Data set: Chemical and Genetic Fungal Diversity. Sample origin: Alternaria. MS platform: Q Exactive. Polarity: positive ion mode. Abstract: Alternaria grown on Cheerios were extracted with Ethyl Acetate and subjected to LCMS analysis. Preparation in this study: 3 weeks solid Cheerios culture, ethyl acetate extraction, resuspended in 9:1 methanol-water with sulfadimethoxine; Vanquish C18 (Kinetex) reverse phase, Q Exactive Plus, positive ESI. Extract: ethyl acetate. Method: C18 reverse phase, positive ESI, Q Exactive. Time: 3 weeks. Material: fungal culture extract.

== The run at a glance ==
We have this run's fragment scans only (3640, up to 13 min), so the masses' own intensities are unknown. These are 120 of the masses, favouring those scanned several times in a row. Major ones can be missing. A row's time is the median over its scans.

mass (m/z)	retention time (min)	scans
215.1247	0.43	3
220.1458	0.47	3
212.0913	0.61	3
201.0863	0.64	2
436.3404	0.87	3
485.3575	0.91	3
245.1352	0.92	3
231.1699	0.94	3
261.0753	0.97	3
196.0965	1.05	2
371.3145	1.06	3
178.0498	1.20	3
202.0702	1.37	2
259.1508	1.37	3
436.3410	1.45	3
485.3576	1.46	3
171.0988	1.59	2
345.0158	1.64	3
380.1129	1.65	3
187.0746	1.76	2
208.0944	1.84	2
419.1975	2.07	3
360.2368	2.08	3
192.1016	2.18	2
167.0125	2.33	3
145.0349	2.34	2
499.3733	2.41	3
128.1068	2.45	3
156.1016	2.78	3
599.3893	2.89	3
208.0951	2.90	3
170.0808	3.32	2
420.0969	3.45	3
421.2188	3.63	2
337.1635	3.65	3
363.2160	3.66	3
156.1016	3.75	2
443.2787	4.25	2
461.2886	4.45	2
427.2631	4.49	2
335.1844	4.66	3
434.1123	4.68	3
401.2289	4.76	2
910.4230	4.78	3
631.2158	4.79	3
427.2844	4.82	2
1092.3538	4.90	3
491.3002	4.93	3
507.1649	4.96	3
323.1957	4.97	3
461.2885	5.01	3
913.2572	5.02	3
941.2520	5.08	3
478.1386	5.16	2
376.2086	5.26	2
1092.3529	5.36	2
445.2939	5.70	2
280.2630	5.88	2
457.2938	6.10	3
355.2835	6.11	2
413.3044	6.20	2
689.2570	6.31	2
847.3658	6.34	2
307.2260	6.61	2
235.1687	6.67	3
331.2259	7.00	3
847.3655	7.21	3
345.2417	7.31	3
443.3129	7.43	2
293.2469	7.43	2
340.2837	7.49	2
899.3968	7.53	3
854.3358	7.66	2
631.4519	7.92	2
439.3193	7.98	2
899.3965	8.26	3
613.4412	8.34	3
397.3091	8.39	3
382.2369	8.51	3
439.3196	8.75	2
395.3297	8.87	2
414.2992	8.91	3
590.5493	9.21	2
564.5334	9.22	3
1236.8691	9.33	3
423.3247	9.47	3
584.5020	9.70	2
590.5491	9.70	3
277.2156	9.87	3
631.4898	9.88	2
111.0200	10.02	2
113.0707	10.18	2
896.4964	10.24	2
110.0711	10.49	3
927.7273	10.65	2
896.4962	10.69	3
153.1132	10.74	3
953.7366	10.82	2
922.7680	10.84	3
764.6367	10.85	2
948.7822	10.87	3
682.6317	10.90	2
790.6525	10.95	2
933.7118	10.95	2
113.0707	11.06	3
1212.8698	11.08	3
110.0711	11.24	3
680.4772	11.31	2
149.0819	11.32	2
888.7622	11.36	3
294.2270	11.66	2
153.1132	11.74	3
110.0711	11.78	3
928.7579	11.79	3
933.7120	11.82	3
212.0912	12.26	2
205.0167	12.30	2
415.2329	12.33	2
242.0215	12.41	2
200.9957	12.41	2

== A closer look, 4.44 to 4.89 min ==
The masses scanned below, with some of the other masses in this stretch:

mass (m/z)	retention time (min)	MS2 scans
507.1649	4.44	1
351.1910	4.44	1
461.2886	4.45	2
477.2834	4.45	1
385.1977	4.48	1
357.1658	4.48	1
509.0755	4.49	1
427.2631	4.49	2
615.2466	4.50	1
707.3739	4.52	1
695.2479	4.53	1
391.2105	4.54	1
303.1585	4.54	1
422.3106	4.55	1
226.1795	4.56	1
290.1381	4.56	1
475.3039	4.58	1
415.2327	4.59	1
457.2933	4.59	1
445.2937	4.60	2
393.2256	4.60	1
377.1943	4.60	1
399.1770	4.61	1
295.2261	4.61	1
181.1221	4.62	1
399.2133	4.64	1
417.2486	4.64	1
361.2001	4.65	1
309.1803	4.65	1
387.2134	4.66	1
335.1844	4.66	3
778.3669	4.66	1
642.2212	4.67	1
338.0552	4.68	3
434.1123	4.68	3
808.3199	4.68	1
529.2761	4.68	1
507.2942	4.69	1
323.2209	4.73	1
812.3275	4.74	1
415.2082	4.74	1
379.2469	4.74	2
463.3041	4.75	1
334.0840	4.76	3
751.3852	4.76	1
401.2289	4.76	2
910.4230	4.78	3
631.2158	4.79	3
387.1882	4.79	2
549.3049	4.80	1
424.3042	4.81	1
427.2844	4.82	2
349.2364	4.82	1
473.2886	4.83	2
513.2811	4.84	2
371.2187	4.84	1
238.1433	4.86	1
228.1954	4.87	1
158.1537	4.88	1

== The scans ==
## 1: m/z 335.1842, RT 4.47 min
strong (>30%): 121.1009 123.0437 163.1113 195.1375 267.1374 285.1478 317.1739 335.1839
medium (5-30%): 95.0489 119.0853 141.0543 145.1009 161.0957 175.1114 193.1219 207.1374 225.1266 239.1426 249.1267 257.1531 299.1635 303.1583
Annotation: The ion is C19H27O5+.

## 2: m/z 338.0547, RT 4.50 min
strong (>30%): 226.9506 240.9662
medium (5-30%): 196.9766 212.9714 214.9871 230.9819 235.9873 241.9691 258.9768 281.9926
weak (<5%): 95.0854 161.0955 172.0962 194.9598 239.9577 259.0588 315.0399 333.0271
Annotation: Likely inorganic or metal-containing ion.

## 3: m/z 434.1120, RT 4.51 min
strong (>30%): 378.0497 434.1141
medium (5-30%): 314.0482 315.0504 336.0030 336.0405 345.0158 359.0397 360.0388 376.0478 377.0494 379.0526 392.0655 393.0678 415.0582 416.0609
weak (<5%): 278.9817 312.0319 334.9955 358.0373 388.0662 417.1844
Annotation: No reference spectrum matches. No formula scored well. Neutral losses: C3H6 to 392.0655, C4H8 to 378.0497.

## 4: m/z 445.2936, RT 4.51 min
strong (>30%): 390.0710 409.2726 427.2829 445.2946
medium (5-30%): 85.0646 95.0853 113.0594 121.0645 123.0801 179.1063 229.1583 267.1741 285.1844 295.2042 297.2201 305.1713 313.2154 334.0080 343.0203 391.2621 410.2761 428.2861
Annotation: Ion C27H41O5+, likely [M+H]+ of C27H40O5; structure open.

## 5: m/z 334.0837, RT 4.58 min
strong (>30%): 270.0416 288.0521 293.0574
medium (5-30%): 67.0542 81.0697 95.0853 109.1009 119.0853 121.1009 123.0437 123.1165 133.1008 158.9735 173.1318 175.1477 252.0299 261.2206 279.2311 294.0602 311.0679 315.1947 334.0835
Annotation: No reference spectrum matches. No formula scored well. Small ions: 133.1008 C10H13+, 109.1009 C8H13+, 95.0853 C7H11+, 81.0697 C6H9+, 67.0542 C5H7+.

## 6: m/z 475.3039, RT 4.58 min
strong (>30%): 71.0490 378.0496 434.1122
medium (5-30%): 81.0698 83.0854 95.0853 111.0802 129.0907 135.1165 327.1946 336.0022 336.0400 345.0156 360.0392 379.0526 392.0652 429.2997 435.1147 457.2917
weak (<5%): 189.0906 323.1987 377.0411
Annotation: Assigned ions: 111.0802 C7H11O+, 71.0490 C4H7O+. Tentative composition C28H43O6+. Much of the strong signal is not assigned to this ion.

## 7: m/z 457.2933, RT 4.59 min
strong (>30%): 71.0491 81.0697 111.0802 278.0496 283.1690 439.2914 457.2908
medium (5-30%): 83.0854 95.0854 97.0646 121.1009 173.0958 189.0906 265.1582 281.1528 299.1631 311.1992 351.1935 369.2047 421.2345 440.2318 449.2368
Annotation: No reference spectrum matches. No formula scored well. Small ions: 111.0802 C7H11O+, 95.0854 C7H11+, 83.0854 C6H11+, 81.0697 C6H9+, 71.0491 C4H7O+.

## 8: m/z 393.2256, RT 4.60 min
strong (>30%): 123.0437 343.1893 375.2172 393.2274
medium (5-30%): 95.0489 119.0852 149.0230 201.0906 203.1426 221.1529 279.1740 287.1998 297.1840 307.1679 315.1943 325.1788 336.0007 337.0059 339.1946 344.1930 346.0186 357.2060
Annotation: Peaks explained: 375.2172 C22H31O5+, 343.1893 C21H27O4+, 325.1788 C21H25O3+, 287.1998 C19H27O2+, 221.1529 C14H21O2+, 123.0437 C7H7O2+. The ion is C22H33O6+. Class: Prenol lipids.

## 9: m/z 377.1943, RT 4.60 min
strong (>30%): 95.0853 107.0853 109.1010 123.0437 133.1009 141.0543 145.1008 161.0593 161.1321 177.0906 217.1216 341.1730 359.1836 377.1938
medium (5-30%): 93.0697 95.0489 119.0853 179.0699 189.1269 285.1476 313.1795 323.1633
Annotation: Fragments: 359.1836 C21H27O5+, 161.0593 C10H9O2+, 133.1009 C10H13+, 123.0437 C7H7O2+, 107.0853 C8H11+, 95.0853 C7H11+. The ion is C21H29O6+.

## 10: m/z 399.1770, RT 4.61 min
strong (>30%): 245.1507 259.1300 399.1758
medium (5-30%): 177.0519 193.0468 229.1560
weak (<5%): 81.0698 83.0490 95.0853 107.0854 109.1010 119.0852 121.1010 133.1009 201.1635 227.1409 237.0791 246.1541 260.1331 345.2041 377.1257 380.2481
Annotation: Ion C21H28NaO6+, likely [M+Na]+ of C21H28O6; structure open.

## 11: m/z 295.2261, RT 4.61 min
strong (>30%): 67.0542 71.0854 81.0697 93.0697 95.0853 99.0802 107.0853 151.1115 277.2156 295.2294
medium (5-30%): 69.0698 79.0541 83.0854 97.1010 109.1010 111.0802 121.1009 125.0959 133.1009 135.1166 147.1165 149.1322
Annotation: Assigned product ions: 277.2156 C18H29O2+, 99.0802 C6H11O+, 95.0853 C7H11+, 81.0697 C6H9+. The ion is C18H31O3+.

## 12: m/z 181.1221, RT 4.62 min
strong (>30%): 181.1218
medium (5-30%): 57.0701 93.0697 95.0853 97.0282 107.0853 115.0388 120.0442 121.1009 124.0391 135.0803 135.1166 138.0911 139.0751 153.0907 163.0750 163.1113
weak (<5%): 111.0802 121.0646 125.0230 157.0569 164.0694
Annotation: Assigned ions: 163.1113 C11H15O+, 139.0751 C8H11O2+, 135.1166 C10H15+, 135.0803 C9H11O+, 107.0853 C8H11+, 93.0697 C7H9+. [M+H]+ of C11H16O2; best candidate, uncertain: Dihydroactinidiolide, CC1(C)CCCC2(C)OC(=O)C=C12.
Candidates for C11H16O2 [M+H]+, with the chance of each: Dihydroactinidiolide, CC1(C)CCCC2(C)OC(=O)C=C12: 58%; 5-(but-3-en-1-yl)-3-propylfuran-2(5H)-one, C=CCCC1C=C(CCC)C(=O)O1: 11%; 7E,10-undecadien-4-olide, C=CCC=CCCC1CCC(=O)O1: 8%; other: 23%

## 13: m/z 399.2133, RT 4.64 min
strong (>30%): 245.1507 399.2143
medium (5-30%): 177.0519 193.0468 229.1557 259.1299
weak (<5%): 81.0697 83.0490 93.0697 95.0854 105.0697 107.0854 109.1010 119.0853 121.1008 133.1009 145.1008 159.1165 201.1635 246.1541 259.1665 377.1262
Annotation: Ion C22H32NaO5+, likely [M+Na]+ of C22H32O5; structure open.

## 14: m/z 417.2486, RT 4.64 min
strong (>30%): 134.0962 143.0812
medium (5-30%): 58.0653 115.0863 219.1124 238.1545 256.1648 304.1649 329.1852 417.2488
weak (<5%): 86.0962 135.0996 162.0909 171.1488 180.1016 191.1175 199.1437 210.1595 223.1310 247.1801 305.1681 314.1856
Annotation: Ion C22H33N4O4+, likely [M+H]+ of C22H32N4O4; structure open. Class: Carboxylic acids and derivatives.
Candidates for C22H32N4O4 [M+H]+, with the chance of each: CC(C)CC1N=C(O)C(C)N(C)C(=O)CN=C(O)C(Cc2ccccc2)N(C)C1=O: 14%; CC(C)CC1NC(=O)C(Cc2ccccc2)N(C)C(=O)CNC(=O)C(C)N(C)C1=O (in silico): 3%; other: 83%

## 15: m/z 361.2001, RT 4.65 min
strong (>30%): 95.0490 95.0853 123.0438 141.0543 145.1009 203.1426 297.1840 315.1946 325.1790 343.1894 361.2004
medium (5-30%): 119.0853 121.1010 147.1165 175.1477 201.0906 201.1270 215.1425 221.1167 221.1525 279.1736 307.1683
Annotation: The ion is C21H29O5+. Class: Prenol lipids.

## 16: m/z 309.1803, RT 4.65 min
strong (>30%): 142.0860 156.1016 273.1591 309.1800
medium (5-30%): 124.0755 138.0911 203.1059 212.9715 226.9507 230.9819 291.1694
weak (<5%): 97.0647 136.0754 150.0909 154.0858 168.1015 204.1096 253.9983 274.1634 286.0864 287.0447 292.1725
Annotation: Fragments: 291.1694 C16H23N2O3+, 273.1591 C16H21N2O2+, 156.1016 C8H14NO2+, 142.0860 C7H12NO2+. Tentative composition C16H25N2O4+.

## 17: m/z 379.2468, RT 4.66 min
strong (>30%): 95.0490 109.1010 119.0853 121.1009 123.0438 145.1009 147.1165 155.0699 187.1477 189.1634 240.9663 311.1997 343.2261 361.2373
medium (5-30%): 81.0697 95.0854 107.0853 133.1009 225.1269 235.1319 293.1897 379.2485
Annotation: Assigned ions: 361.2373 C22H33O4+, 343.2261 C22H31O3+, 189.1634 C14H21+, 123.0438 C7H7O2+. The ion is C22H35O5+. Class: Prenol lipids.

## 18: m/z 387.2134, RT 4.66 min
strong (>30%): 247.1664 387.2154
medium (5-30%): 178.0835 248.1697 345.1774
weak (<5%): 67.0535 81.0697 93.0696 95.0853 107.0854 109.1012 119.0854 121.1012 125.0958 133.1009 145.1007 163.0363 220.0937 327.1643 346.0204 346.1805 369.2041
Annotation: Fragment formulas: 247.1664 C14H24NaO2+, 163.0363 C7H8NaO3+, 81.0697 C6H9+. Ion C21H32NaO5+, likely [M+Na]+ of C21H32O5; structure open.
Candidates for C21H32O5 [M+Na]+, with the chance of each: Talarolutin B, CC1CC(=O)C2=C(O1)OC1(C)CCC3C(C)(C)C(O)CC(O)C3(C)C1C2: 6%; Bicycloalternarene 8, CC(=CCC=C(C)C1CCC(C)(O)C1CC1=C(O)C(O)CCC1=O)CO: 5%; Tricycloalternarene E, CC(CO)CCCC(C)C1=CCC2(C)OC3=C(CC12O)C(=O)C(O)CC3: 3%; other: 86%

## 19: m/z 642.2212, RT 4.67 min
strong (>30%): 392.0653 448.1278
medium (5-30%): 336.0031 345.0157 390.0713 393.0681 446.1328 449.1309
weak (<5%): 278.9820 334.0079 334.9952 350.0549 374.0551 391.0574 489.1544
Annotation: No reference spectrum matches. No formula scored well.

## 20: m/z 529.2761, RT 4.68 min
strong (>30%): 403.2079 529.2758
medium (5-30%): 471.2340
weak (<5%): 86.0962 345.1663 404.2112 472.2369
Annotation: Peaks explained: 471.2340 C25H36NaO7+, 403.2079 C21H32NaO6+, 345.1663 C18H26NaO5+. Ion C28H42NaO8+, likely [M+Na]+ of C28H42O8; structure open.

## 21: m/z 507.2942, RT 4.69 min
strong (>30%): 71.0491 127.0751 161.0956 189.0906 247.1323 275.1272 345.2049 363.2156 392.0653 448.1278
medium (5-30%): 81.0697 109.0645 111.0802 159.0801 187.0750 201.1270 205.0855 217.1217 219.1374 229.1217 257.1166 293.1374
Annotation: Comes out with scan 20, and the two masses fit one molecule, C28H42O8, as [M+Na]+ there and [M+H]+ here. The ion is then C28H43O8+.

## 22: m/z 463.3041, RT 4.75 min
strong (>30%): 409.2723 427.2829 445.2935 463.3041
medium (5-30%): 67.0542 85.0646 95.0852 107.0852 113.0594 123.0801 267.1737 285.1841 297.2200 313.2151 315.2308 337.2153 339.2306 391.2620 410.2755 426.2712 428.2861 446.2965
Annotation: Ion C27H43O6+, likely [M+H]+ of C27H42O6; structure open. Class: Steroids and steroid derivatives.

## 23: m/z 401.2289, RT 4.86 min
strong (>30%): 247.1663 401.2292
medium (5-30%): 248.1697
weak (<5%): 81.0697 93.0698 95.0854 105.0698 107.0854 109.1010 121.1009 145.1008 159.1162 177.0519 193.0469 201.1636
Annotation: Assigned product ions: 247.1663 C14H24NaO2+, 201.1636 C15H21+, 177.0519 C8H10NaO3+. Ion C22H34NaO5+, likely [M+Na]+ of C22H34O5; structure open.

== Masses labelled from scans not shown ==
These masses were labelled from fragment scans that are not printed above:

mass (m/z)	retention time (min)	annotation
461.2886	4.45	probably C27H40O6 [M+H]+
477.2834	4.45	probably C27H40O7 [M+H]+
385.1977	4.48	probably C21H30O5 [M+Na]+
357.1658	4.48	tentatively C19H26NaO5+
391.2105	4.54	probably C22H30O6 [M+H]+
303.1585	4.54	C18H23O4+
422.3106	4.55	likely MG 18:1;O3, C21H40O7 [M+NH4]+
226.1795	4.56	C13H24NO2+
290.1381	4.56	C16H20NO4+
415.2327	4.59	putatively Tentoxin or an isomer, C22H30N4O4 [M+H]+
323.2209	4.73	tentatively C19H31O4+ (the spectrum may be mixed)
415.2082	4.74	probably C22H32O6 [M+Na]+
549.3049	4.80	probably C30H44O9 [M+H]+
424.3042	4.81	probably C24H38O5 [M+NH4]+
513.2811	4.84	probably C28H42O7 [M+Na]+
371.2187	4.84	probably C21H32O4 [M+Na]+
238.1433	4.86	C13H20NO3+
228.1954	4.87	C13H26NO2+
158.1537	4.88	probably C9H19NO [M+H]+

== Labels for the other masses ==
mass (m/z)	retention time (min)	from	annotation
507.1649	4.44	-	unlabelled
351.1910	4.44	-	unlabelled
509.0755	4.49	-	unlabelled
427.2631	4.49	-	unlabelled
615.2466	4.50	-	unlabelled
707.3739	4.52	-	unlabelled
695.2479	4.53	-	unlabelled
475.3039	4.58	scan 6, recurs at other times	tentatively C28H43O6+ (the spectrum may be mixed) (perhaps background, or a peak's tail)
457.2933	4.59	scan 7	unlabelled
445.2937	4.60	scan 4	probably C27H40O5 [M+H]+
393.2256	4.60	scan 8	C22H33O6+
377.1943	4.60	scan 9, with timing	probably [M+H]+ of the molecule that gives 399.1770 (C21H28O6)
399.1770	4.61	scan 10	probably C21H28O6 [M+Na]+
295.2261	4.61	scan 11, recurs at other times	C18H31O3+ (perhaps background, or a peak's tail)
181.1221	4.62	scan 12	tentatively Dihydroactinidiolide, C11H16O2 [M+H]+
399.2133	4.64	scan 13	probably C22H32O5 [M+Na]+
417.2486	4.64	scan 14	probably C22H32N4O4 [M+H]+
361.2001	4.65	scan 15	C21H29O5+
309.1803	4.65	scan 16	tentatively C16H25N2O4+
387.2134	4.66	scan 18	probably C21H32O5 [M+Na]+
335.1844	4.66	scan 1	C19H27O5+
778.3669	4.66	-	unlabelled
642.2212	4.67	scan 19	unlabelled
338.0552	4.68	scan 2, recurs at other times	probably an inorganic or metal-containing ion (perhaps background, or a peak's tail)
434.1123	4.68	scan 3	unlabelled
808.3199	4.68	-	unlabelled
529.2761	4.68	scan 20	probably C28H42O8 [M+Na]+
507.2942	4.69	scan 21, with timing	probably [M+H]+ of the molecule that gives 529.2761 (C28H42O8)
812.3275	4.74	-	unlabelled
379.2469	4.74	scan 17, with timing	probably [M+H]+ of the molecule that gives 401.2289 (C22H34O5)
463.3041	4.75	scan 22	probably C27H42O6 [M+H]+
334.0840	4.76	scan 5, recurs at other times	unlabelled (perhaps background, or a peak's tail)
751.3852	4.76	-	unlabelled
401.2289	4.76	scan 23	probably C22H34O5 [M+Na]+
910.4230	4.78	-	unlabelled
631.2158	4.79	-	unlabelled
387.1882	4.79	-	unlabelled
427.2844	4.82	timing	probably [M+H-2H2O]+ of the molecule that gives 463.3041 (C27H42O6)
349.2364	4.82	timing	probably [M+H]+ of the molecule that gives 371.2187 (C21H32O4)
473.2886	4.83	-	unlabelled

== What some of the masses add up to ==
- At 4.61 min, 2 masses probably come from one molecule, C21H28O6: 399.1770 [M+Na]+ and 377.1943 [M+H]+.
- At 4.68 min, 2 masses probably come from one molecule, C28H42O8: 529.2761 [M+Na]+ and 507.2942 [M+H]+.
- At 4.75 min, 2 masses probably come from one molecule, C27H42O6: 463.3041 [M+H]+ and 427.2844 [M+H-2H2O]+.
- At 4.76 min, 2 masses probably come from one molecule, C22H34O5: 401.2289 [M+Na]+ and 379.2469 [M+H]+.
- At 4.84 min, 2 masses probably come from one molecule, C21H32O4: 371.2187 [M+Na]+ and 349.2364 [M+H]+.